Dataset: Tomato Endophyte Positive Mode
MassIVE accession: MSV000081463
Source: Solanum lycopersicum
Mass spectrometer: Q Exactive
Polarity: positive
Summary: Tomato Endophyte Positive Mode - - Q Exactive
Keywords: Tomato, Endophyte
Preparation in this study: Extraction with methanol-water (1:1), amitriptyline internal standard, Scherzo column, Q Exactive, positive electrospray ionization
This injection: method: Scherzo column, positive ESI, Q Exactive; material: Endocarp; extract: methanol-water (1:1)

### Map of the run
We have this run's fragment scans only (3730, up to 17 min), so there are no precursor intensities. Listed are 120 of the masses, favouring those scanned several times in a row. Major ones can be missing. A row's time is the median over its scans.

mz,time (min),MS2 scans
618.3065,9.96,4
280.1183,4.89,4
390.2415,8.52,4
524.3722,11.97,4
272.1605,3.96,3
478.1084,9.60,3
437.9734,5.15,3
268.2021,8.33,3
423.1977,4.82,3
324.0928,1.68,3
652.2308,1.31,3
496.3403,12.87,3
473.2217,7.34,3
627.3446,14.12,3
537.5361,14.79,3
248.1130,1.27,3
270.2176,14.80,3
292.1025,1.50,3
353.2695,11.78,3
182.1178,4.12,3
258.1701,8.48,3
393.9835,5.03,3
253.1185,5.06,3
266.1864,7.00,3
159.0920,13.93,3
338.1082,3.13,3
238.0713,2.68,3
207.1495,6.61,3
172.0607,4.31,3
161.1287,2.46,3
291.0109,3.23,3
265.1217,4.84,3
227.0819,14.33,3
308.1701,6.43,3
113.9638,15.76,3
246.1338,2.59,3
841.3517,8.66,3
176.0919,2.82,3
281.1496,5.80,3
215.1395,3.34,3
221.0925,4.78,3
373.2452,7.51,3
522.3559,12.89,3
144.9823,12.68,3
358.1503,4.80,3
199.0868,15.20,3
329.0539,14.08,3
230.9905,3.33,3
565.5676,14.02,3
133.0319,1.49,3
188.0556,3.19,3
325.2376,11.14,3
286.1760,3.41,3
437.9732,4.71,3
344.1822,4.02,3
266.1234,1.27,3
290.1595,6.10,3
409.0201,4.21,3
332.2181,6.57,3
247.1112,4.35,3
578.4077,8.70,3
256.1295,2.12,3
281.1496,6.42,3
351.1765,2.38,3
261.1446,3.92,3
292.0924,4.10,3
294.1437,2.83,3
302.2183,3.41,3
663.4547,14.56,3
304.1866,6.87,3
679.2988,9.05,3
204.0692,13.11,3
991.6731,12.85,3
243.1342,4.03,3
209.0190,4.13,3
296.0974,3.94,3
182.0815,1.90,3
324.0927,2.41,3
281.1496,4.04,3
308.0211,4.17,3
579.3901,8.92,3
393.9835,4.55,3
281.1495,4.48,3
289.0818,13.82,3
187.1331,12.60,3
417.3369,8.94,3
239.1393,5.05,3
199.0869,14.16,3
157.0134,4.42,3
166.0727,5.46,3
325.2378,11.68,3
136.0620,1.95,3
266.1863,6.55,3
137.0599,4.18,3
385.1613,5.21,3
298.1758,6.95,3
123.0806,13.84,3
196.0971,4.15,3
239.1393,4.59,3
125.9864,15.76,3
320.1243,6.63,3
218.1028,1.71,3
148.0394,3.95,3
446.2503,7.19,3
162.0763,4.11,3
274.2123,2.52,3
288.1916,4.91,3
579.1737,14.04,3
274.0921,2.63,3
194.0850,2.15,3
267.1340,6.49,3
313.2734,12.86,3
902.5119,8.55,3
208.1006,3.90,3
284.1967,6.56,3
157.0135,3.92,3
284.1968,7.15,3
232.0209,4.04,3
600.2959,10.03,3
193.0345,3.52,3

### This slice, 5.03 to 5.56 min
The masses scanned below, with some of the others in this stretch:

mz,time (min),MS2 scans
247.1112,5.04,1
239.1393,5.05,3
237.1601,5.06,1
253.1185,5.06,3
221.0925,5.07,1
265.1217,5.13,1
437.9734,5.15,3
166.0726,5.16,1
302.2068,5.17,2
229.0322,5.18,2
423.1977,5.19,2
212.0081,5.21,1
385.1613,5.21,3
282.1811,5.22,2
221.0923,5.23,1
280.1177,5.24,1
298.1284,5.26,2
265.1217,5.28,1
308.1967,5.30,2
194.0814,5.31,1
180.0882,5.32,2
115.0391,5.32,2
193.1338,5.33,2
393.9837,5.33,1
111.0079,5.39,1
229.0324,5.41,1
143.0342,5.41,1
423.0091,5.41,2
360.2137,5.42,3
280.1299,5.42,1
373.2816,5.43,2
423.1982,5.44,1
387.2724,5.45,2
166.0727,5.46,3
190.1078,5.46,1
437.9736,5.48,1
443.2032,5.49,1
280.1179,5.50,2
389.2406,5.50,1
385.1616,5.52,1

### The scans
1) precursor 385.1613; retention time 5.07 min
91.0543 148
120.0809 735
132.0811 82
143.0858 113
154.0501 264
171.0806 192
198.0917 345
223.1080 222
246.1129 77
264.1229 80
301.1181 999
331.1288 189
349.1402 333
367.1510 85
Ion C17H25N2O8+, likely [M+H]+ of C17H24N2O8; structure open.
Possible structures for C17H24N2O8 [M+H]+ (probability): O=C(O)CNC(=O)C(Cc1ccccc1)NCC(=O)C(O)C(O)C(O)CO (in silico), p=0.09; O=C(O)CNC(=O)C(Cc1ccccc1)NCC1(O)OC(CO)C(O)C1O (in silico), p=0.06; none of these, p=0.85
Peak assignments: m/z 367.1510 C17H23N2O7+ (H2O lost); m/z 349.1402 C17H21N2O6+ (2 H2O lost); m/z 331.1288 C17H19N2O5+ (3 H2O lost); m/z 301.1181 C16H17N2O4+; m/z 264.1229 C14H18NO4+; m/z 246.1129 C14H16NO3+; m/z 223.1080 C11H15N2O3+; m/z 198.0917 C13H12NO+; m/z 171.0806 C12H11O+; m/z 154.0501 C7H8NO3+; m/z 143.0858 C11H11+; m/z 132.0811 C9H10N+; m/z 120.0809 C8H10N+; m/z 91.0543 C7H7+

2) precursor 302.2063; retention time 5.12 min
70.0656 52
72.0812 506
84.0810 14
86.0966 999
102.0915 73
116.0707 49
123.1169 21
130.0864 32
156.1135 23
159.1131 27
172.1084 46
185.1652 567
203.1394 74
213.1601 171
Ion C14H28N3O4+, likely [M+H]+ of C14H27N3O4; structure open. Class: Polypeptides.
Peak assignments: m/z 213.1601 C11H21N2O2+ (C3H7NO2 lost); m/z 203.1394 C9H19N2O3+ (C5H9NO lost); m/z 185.1652 C10H21N2O+; m/z 172.1084 C7H14N3O2+; m/z 116.0707 C5H10NO2+; m/z 102.0915 C5H12NO+; m/z 86.0966 C5H12N+; m/z 72.0812 C4H10N+; m/z 70.0656 C4H8N+

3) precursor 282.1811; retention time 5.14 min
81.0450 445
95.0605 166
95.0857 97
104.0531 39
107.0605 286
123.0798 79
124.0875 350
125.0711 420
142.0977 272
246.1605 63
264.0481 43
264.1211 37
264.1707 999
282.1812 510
Ion C14H24N3O3+, likely [M+H]+ of C14H23N3O3; structure open.
Peak assignments: m/z 282.1812 C14H24N3O3+ (precursor); m/z 264.1707 C14H22N3O2+ (H2O lost); m/z 246.1605 C14H20N3O+ (2 H2O lost); m/z 142.0977 C6H12N3O+; m/z 125.0711 C6H9N2O+; m/z 124.0875 C6H10N3+; m/z 123.0798 C8H11O+; m/z 107.0605 C6H7N2+; m/z 95.0857 C7H11+; m/z 95.0605 C5H7N2+; m/z 81.0450 C4H5N2+

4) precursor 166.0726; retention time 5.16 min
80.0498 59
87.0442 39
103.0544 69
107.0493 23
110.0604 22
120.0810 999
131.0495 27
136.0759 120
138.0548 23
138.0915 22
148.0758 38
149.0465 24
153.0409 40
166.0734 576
Ion formula probably C6H8N5O+.

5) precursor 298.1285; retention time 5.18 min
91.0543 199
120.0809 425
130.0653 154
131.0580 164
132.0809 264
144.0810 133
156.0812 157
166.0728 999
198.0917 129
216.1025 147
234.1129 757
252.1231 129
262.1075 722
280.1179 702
Ion C14H20NO6+, likely [M+H]+ of C14H19NO6; structure open. Class: Carboxylic acids and derivatives.
Possible structures for C14H19NO6 [M+H]+ (probability): O=C(O)C(Cc1ccccc1)NCC(=O)C(O)C(O)CO, p=0.17; O=C(O)C(Cc1ccccc1)NCC1(O)OCC(O)C1O, p=0.14; none of these, p=0.69
Peak assignments: m/z 280.1179 C14H18NO5+ (H2O lost); m/z 262.1075 C14H16NO4+ (2 H2O lost); m/z 252.1231 C13H18NO4+ (CH2O2 lost); m/z 234.1129 C13H16NO3+ (CH2O2 + H2O lost); m/z 216.1025 C13H14NO2+; m/z 198.0917 C13H12NO+; m/z 156.0812 C11H10N+; m/z 144.0810 C10H10N+; m/z 132.0809 C9H10N+; m/z 130.0653 C9H8N+; m/z 120.0809 C8H10N+; m/z 91.0543 C7H7+

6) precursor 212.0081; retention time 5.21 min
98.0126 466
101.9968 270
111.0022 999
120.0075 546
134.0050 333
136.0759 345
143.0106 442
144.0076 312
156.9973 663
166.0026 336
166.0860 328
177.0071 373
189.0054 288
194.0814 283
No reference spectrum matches. Formula: undetermined. Losses from the precursor: CH2O2 to 166.0026.

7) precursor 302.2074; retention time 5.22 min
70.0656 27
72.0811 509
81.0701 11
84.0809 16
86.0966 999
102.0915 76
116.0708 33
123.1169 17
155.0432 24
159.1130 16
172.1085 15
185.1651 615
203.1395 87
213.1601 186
Tentatively Ile-Val-Ala, CCC(C)C(N)C(=O)NC(C(=O)NC(C)C(=O)O)C(C)C or a related isomer (C14H27N3O4, [M+H]+). Class: Polypeptides.
Possible structures for C14H27N3O4 [M+H]+ (probability): Ile-Val-Ala, CCC(C)C(N)C(=O)NC(C(=O)NC(C)C(=O)O)C(C)C, p=0.12; Val-Ile-Ala, CCC(C)C(NC(=O)C(N)C(C)C)C(=O)NC(C)C(=O)O, p=0.04; Leu-Val-Ala, CC(C)CC(N)C(=O)NC(C(=O)NC(C)C(=O)O)C(C)C, p=0.03; none of these, p=0.81
Peak assignments: m/z 213.1601 C11H21N2O2+ (C3H7NO2 lost); m/z 203.1395 C9H19N2O3+ (C5H9NO lost); m/z 185.1651 C10H21N2O+; m/z 102.0915 C5H12NO+; m/z 86.0966 C5H12N+; m/z 72.0811 C4H10N+

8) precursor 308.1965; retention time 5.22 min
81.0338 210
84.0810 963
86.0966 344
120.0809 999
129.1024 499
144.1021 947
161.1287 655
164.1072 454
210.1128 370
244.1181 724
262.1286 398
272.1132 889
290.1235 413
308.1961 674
Ion formula probably C16H26N3O3+.
Peak assignments: m/z 308.1961 C16H26N3O3+ (precursor); m/z 210.1128 C11H16NO3+ (C5H10N2 lost); m/z 164.1072 C10H14NO+; m/z 161.1287 C7H17N2O2+; m/z 144.1021 C7H14NO2+; m/z 129.1024 C6H13N2O+; m/z 120.0809 C8H10N+; m/z 86.0966 C5H12N+; m/z 84.0810 C5H10N+; m/z 81.0338 C5H5O+

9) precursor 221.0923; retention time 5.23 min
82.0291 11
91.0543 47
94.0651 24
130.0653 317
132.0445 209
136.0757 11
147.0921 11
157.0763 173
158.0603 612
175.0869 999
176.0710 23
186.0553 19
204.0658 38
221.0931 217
The ion is C11H13N2O3+.
Peak assignments: m/z 221.0931 C11H13N2O3+ (precursor); m/z 175.0869 C10H11N2O+ (CH2O2 lost); m/z 158.0603 C10H8NO+ (CH5NO2 lost); m/z 157.0763 C10H9N2+ (CH2O2 + H2O lost); m/z 132.0445 C8H6NO+ (C3H7NO2 lost); m/z 130.0653 C9H8N+ (C2H5NO3 lost); m/z 91.0543 C7H7+

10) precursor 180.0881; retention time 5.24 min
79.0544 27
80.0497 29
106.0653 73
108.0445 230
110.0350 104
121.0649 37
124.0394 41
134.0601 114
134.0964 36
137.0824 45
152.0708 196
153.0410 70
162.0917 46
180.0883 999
Ion C7H10N5O+, likely [M+H]+ of C7H9N5O; structure open.

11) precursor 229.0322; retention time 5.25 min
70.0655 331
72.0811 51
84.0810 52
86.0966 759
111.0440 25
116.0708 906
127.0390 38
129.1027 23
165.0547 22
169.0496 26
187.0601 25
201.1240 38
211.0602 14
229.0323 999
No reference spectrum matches. Formula: undetermined.

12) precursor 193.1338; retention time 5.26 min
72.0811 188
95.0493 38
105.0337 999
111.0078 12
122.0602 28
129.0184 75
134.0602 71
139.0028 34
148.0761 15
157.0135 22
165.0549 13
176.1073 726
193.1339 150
[M+H]+ of C11H16N2O, probably Aminobutyl benzamide, NCCCCNC(=O)c1ccccc1. Class: Benzene and substituted derivatives.
Possible structures for C11H16N2O [M+H]+ (probability): Aminobutyl benzamide, NCCCCNC(=O)c1ccccc1, p=0.75; none of these, p=0.25
Peak assignments: m/z 193.1339 C11H17N2O+ (precursor); m/z 176.1073 C11H14NO+ (NH3 lost); m/z 134.0602 C8H8NO+ (C3H9N lost); m/z 105.0337 C7H5O+ benzoyl; m/z 72.0811 C4H10N+

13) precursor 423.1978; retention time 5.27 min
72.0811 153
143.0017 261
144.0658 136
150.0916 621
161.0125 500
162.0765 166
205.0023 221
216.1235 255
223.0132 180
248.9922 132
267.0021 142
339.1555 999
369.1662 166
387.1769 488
Ion C17H31N2O10+, likely [M+H]+ of C17H30N2O10; structure open. Class: Carboxylic acids and derivatives.
Peak assignments: m/z 387.1769 C17H27N2O8+ (2 H2O lost); m/z 369.1662 C17H25N2O7+ (3 H2O lost); m/z 339.1555 C16H23N2O6+; m/z 216.1235 C10H18NO4+; m/z 162.0765 C6H12NO4+; m/z 150.0916 C9H12NO+; m/z 144.0658 C6H10NO3+; m/z 72.0811 C4H10N+

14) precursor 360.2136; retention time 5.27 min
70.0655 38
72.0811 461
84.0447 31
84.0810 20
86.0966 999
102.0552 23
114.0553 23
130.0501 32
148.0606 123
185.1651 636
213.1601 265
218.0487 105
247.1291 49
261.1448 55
Tentatively Ile-Val-Glu, CCC(C)C(N)C(=O)NC(C(=O)NC(CCC(=O)O)C(=O)O)C(C)C or a related isomer (C16H29N3O6, [M+H]+). Class: Polypeptides.
Possible structures for C16H29N3O6 [M+H]+ (probability): Ile-Val-Glu, CCC(C)C(N)C(=O)NC(C(=O)NC(CCC(=O)O)C(=O)O)C(C)C, p=0.29; Leu-Val-Glu, CC(C)CC(N)C(=O)NC(C(=O)NC(CCC(=O)O)C(=O)O)C(C)C, p=0.06; Val-Ile-Glu, CCC(C)C(NC(=O)C(N)C(C)C)C(=O)NC(CCC(=O)O)C(=O)O, p=0.04; none of these, p=0.61
Peak assignments: m/z 261.1448 C11H21N2O5+ (C5H9NO lost); m/z 247.1291 C10H19N2O5+; m/z 213.1601 C11H21N2O2+; m/z 185.1651 C10H21N2O+; m/z 148.0606 C5H10NO4+; m/z 86.0966 C5H12N+; m/z 72.0811 C4H10N+

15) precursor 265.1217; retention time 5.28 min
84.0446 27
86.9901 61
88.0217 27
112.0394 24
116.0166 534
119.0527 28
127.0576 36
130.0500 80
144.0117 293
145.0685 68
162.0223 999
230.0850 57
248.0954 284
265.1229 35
The ion is C10H21N2O4S+. Class: Carboxylic acids and derivatives.
Possible structures for C10H20N2O4S [M+H]+ (probability): 3-methylbutanol-cysteinylglycinezwitterion, CC(C)(CCO)SCC(N)C(=O)NCC(=O)O, p=0.17; none of these, p=0.83
Peak assignments: m/z 265.1229 C10H21N2O4S+ (precursor); m/z 248.0954 C10H18NO4S+ (NH3 lost); m/z 230.0850 C10H16NO3S+ (H2O + NH3 lost); m/z 162.0223 C5H8NO3S+; m/z 145.0685 C7H13OS+; m/z 144.0117 C5H6NO2S+; m/z 130.0500 C5H8NO3+; m/z 116.0166 C4H6NOS+; m/z 86.9901 C3H3OS+

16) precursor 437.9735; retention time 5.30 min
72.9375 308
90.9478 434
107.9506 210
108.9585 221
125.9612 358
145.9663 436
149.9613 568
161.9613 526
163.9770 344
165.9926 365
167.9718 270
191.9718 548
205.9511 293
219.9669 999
Reads as inorganic or metal-containing ion.

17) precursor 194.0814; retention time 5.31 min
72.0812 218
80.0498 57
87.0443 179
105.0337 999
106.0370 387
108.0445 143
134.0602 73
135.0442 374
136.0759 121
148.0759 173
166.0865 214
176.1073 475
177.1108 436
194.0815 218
Ion C10H12NO3+, likely [M+H]+ of C10H11NO3; structure open.
Possible structures for C10H11NO3 [M+H]+ (probability): Betamipron, O=C(O)CCNC(=O)c1ccccc1, p=0.17; N-Benzoyl-DL-alanine, CC(NC(=O)c1ccccc1)C(=O)O, p=0.06; none of these, p=0.77
Peak assignments: m/z 194.0815 C10H12NO3+ (precursor); m/z 166.0865 C9H12NO2+ (CO lost); m/z 148.0759 C9H10NO+ (CH2O2 lost); m/z 136.0759 C8H10NO+ (C2H2O2 lost); m/z 135.0442 C8H7O2+ (C2H5NO lost); m/z 134.0602 C8H8NO+ (C2H4O2 lost); m/z 108.0445 C6H6NO+ (C4H6O2 lost); m/z 105.0337 C7H5O+ (C3H7NO2 lost); m/z 87.0443 C4H7O2+; m/z 80.0498 C5H6N+

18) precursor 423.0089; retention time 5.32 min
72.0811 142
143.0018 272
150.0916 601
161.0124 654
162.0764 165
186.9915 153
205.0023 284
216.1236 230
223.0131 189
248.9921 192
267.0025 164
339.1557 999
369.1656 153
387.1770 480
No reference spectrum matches. Formula: undetermined. Low-mass fragments fit 162.0764 C6H12NO4+, 150.0916 C9H12NO+, 72.0811 C4H10N+.

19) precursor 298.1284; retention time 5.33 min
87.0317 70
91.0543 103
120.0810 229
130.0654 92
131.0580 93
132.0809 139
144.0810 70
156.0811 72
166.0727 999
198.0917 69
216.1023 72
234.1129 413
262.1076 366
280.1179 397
Ion C14H20NO6+, likely [M+H]+ of C14H19NO6; structure open. Class: Carboxylic acids and derivatives.
Possible structures for C14H19NO6 [M+H]+ (probability): O=C(O)C(Cc1ccccc1)NCC(=O)C(O)C(O)CO, p=0.17; O=C(O)C(Cc1ccccc1)NCC1(O)OCC(O)C1O, p=0.14; none of these, p=0.69
Peak assignments: m/z 280.1179 C14H18NO5+ (H2O lost); m/z 262.1076 C14H16NO4+ (2 H2O lost); m/z 234.1129 C13H16NO3+ (CH2O2 + H2O lost); m/z 216.1023 C13H14NO2+; m/z 198.0917 C13H12NO+; m/z 156.0811 C11H10N+; m/z 144.0810 C10H10N+; m/z 132.0809 C9H10N+; m/z 130.0654 C9H8N+; m/z 120.0810 C8H10N+; m/z 91.0543 C7H7+

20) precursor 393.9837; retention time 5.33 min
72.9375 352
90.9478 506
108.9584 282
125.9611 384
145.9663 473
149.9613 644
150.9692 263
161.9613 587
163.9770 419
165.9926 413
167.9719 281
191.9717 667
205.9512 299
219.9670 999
Reads as inorganic or metal-containing ion.

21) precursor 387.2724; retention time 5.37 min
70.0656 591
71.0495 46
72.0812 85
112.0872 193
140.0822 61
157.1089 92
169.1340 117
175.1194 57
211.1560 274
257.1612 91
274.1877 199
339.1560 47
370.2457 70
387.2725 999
Ion C17H35N6O4+, likely [M+H]+ of C17H34N6O4; structure open. Class: Polypeptides.
Possible structures for C17H34N6O4 [M+H]+ (probability): Arg-Val-Ile, CCC(C)C(NC(=O)C(NC(=O)C(N)CCCN=C(N)N)C(C)C)C(=O)O, p=0.17; Arg-Val-Leu, CC(C)CC(NC(=O)C(NC(=O)C(N)CCCN=C(N)N)C(C)C)C(=O)O, p=0.09; none of these, p=0.74
Peak assignments: m/z 387.2725 C17H35N6O4+ (precursor); m/z 370.2457 C17H32N5O4+ (NH3 lost); m/z 274.1877 C11H24N5O3+; m/z 257.1612 C11H21N4O3+; m/z 211.1560 C10H19N4O+; m/z 175.1194 C6H15N4O2+; m/z 169.1340 C9H17N2O+; m/z 157.1089 C6H13N4O+; m/z 140.0822 C6H10N3O+; m/z 112.0872 C5H10N3+; m/z 72.0812 C4H10N+; m/z 71.0495 C4H7O+; m/z 70.0656 C4H8N+

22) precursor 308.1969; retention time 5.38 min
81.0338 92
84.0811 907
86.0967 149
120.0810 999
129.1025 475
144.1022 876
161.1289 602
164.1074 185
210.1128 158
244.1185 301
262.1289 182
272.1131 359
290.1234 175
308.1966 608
Ion C16H26N3O3+, likely [M+H]+ of C16H25N3O3; structure open. Class: Carboxylic acids and derivatives.
Possible structures for C16H25N3O3 [M+H]+ (probability): COC(=O)C(CCCCN)NC(=O)C(N)Cc1ccccc1 (in silico), p=0.16; none of these, p=0.84
Peak assignments: m/z 308.1966 C16H26N3O3+ (precursor); m/z 210.1128 C11H16NO3+ (C5H10N2 lost); m/z 164.1074 C10H14NO+; m/z 161.1289 C7H17N2O2+; m/z 144.1022 C7H14NO2+; m/z 129.1025 C6H13N2O+; m/z 120.0810 C8H10N+; m/z 86.0967 C5H12N+; m/z 84.0811 C5H10N+; m/z 81.0338 C5H5O+

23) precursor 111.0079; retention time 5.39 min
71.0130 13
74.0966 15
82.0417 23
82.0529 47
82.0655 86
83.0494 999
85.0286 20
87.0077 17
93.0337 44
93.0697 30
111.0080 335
The ion is C5H3O3+. Possibly formed in the source.

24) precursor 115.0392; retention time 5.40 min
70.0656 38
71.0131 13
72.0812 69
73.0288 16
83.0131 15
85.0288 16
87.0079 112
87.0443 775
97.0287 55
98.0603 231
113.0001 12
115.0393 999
Ion formula probably C5H7O3+.
Peak assignments: m/z 115.0393 C5H7O3+ (precursor); m/z 97.0287 C5H5O2+ (H2O lost); m/z 87.0443 C4H7O2+ (CO lost); m/z 87.0079 C3H3O3+ (C2H4 lost)

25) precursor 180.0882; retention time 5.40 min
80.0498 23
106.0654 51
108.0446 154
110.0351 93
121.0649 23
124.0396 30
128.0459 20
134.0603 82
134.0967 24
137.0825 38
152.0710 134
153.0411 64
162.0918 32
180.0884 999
Ion C7H10N5O+, likely [M+H]+ of C7H9N5O; structure open.

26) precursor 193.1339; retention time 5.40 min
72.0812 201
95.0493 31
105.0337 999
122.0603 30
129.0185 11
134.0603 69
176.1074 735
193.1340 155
[M+H]+ of C11H16N2O; best candidate, uncertain: Aminobutyl benzamide, NCCCCNC(=O)c1ccccc1. Class: Benzene and substituted derivatives.
Possible structures for C11H16N2O [M+H]+ (probability): Aminobutyl benzamide, NCCCCNC(=O)c1ccccc1, p=0.68; none of these, p=0.32
Peak assignments: m/z 193.1340 C11H17N2O+ (precursor); m/z 176.1074 C11H14NO+ (NH3 lost); m/z 134.0603 C8H8NO+ (C3H9N lost); m/z 105.0337 C7H5O+ (C4H12N2 lost); m/z 72.0812 C4H10N+

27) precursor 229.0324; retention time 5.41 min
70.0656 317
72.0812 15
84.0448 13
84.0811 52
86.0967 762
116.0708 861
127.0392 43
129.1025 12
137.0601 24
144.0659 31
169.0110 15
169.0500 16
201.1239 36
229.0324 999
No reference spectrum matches. Formula: undetermined. Low-mass fragments fit 127.0392 C6H7O3+.

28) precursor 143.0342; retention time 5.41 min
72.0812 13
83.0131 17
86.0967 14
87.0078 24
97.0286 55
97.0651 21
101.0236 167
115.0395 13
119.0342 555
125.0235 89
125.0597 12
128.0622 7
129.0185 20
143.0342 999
The ion is C6H7O4+.

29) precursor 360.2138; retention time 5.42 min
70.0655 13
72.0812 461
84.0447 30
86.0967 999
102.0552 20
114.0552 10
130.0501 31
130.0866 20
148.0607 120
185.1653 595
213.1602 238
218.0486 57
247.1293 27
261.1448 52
Tentatively Ile-Val-Glu, CCC(C)C(N)C(=O)NC(C(=O)NC(CCC(=O)O)C(=O)O)C(C)C or a related isomer (C16H29N3O6, [M+H]+). Class: Polypeptides.
Possible structures for C16H29N3O6 [M+H]+ (probability): Ile-Val-Glu, CCC(C)C(N)C(=O)NC(C(=O)NC(CCC(=O)O)C(=O)O)C(C)C, p=0.29; Leu-Val-Glu, CC(C)CC(N)C(=O)NC(C(=O)NC(CCC(=O)O)C(=O)O)C(C)C, p=0.06; Val-Ile-Glu, CCC(C)C(NC(=O)C(N)C(C)C)C(=O)NC(CCC(=O)O)C(=O)O, p=0.04; none of these, p=0.61
Peak assignments: m/z 261.1448 C11H21N2O5+ (C5H9NO lost); m/z 213.1602 C11H21N2O2+; m/z 185.1653 C10H21N2O+; m/z 148.0607 C5H10NO4+; m/z 86.0967 C5H12N+; m/z 72.0812 C4H10N+

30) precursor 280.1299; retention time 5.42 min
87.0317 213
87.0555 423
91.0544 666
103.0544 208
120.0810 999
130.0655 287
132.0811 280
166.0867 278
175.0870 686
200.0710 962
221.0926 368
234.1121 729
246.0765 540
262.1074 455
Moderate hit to asparaginyl-phenylalanine, NC(=O)CC(N)C(=O)NC(Cc1ccccc1)C(=O)O; C13H17N3O4 as [M+H]+. The formula is firmer than the structure.
Peak assignments: m/z 221.0926 C11H13N2O3+ (C2H5NO lost); m/z 200.0710 C12H10NO2+; m/z 175.0870 C10H11N2O+; m/z 166.0867 C9H12NO2+; m/z 130.0655 C9H8N+; m/z 120.0810 C8H10N+; m/z 103.0544 C8H7+; m/z 91.0544 C7H7+; m/z 87.0555 C3H7N2O+

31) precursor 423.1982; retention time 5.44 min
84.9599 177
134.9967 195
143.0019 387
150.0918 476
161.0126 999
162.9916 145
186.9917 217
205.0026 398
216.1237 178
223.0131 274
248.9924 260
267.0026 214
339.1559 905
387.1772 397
Ion C17H31N2O10+, likely [M+H]+ of C17H30N2O10; structure open.

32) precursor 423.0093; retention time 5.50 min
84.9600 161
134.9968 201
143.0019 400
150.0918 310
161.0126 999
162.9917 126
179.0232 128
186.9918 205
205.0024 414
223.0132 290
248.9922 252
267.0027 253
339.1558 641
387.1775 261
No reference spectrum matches. Formula: undetermined. Low-mass fragments fit 150.0918 C9H12NO+.

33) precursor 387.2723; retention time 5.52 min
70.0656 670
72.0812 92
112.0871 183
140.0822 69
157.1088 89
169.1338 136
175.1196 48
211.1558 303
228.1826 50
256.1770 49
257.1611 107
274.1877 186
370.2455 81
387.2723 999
Ion C17H35N6O4+, likely [M+H]+ of C17H34N6O4; structure open. Class: Polypeptides.
Possible structures for C17H34N6O4 [M+H]+ (probability): Arg-Val-Ile, CCC(C)C(NC(=O)C(NC(=O)C(N)CCCN=C(N)N)C(C)C)C(=O)O, p=0.17; Arg-Val-Leu, CC(C)CC(NC(=O)C(NC(=O)C(N)CCCN=C(N)N)C(C)C)C(=O)O, p=0.09; none of these, p=0.74
Peak assignments: m/z 387.2723 C17H35N6O4+ (precursor); m/z 370.2455 C17H32N5O4+ (NH3 lost); m/z 274.1877 C11H24N5O3+; m/z 257.1611 C11H21N4O3+; m/z 256.1770 C11H22N5O2+; m/z 228.1826 C10H22N5O+; m/z 211.1558 C10H19N4O+; m/z 175.1196 C6H15N4O2+; m/z 169.1338 C9H17N2O+; m/z 157.1088 C6H13N4O+; m/z 140.0822 C6H10N3O+; m/z 112.0871 C5H10N3+; m/z 72.0812 C4H10N+; m/z 70.0656 C4H8N+

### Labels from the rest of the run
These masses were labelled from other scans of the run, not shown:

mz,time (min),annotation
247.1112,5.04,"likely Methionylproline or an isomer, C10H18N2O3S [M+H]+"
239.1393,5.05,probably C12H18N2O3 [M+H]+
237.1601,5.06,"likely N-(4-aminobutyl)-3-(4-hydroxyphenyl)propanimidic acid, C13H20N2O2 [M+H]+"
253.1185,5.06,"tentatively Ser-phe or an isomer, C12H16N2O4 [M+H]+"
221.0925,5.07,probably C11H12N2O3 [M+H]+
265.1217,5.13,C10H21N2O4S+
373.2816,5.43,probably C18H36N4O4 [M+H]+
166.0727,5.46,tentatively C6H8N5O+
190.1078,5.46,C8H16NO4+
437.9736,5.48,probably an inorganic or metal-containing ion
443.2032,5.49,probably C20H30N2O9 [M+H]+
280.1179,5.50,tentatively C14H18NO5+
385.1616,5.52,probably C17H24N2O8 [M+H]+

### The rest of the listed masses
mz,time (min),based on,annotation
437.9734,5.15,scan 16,probably an inorganic or metal-containing ion
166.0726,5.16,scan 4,tentatively C6H8N5O+
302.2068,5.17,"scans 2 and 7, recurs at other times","tentatively Ile-Val-Ala or an isomer, C14H27N3O4 [M+H]+ (perhaps background, or a peak's tail)"
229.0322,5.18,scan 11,unknown
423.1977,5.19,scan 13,probably C17H30N2O10 [M+H]+
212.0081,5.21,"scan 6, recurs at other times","unknown (perhaps background, or a peak's tail)"
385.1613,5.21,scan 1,probably C17H24N2O8 [M+H]+
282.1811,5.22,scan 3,probably C14H23N3O3 [M+H]+
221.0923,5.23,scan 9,C11H13N2O3+
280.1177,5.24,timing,probably [M+H-H2O]+ of the molecule that gives 298.1284 (C14H19NO6)
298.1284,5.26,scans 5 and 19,probably C14H19NO6 [M+H]+
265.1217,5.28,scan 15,C10H21N2O4S+
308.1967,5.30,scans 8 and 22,probably C16H25N3O3 [M+H]+
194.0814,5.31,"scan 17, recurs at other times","probably C10H11NO3 [M+H]+ (perhaps background, or a peak's tail)"
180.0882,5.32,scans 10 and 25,probably C7H9N5O [M+H]+
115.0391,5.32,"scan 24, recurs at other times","tentatively C5H7O3+ (perhaps background, or a peak's tail)"
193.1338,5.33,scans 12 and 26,"likely Aminobutyl benzamide, C11H16N2O [M+H]+"
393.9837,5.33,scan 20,probably an inorganic or metal-containing ion
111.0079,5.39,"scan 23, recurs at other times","probably C5H3O3+ (perhaps background, or a peak's tail)"
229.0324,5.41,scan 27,unknown
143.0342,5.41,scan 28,probably C6H7O4+
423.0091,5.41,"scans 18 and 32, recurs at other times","unknown (perhaps background, or a peak's tail)"
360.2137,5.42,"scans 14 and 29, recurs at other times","tentatively Ile-Val-Glu or an isomer, C16H29N3O6 [M+H]+ (perhaps background, or a peak's tail)"
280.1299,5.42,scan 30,"tentatively asparaginyl-phenylalanine or an isomer, C13H17N3O4 [M+H]+"
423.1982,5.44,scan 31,probably C17H30N2O10 [M+H]+
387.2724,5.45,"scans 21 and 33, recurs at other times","probably C17H34N6O4 [M+H]+ (perhaps background, or a peak's tail)"
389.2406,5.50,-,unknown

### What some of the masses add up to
- At 5.26 min, 2 masses probably come from one molecule, C14H19NO6: 298.1284 [M+H]+ and 280.1177 [M+H-H2O]+.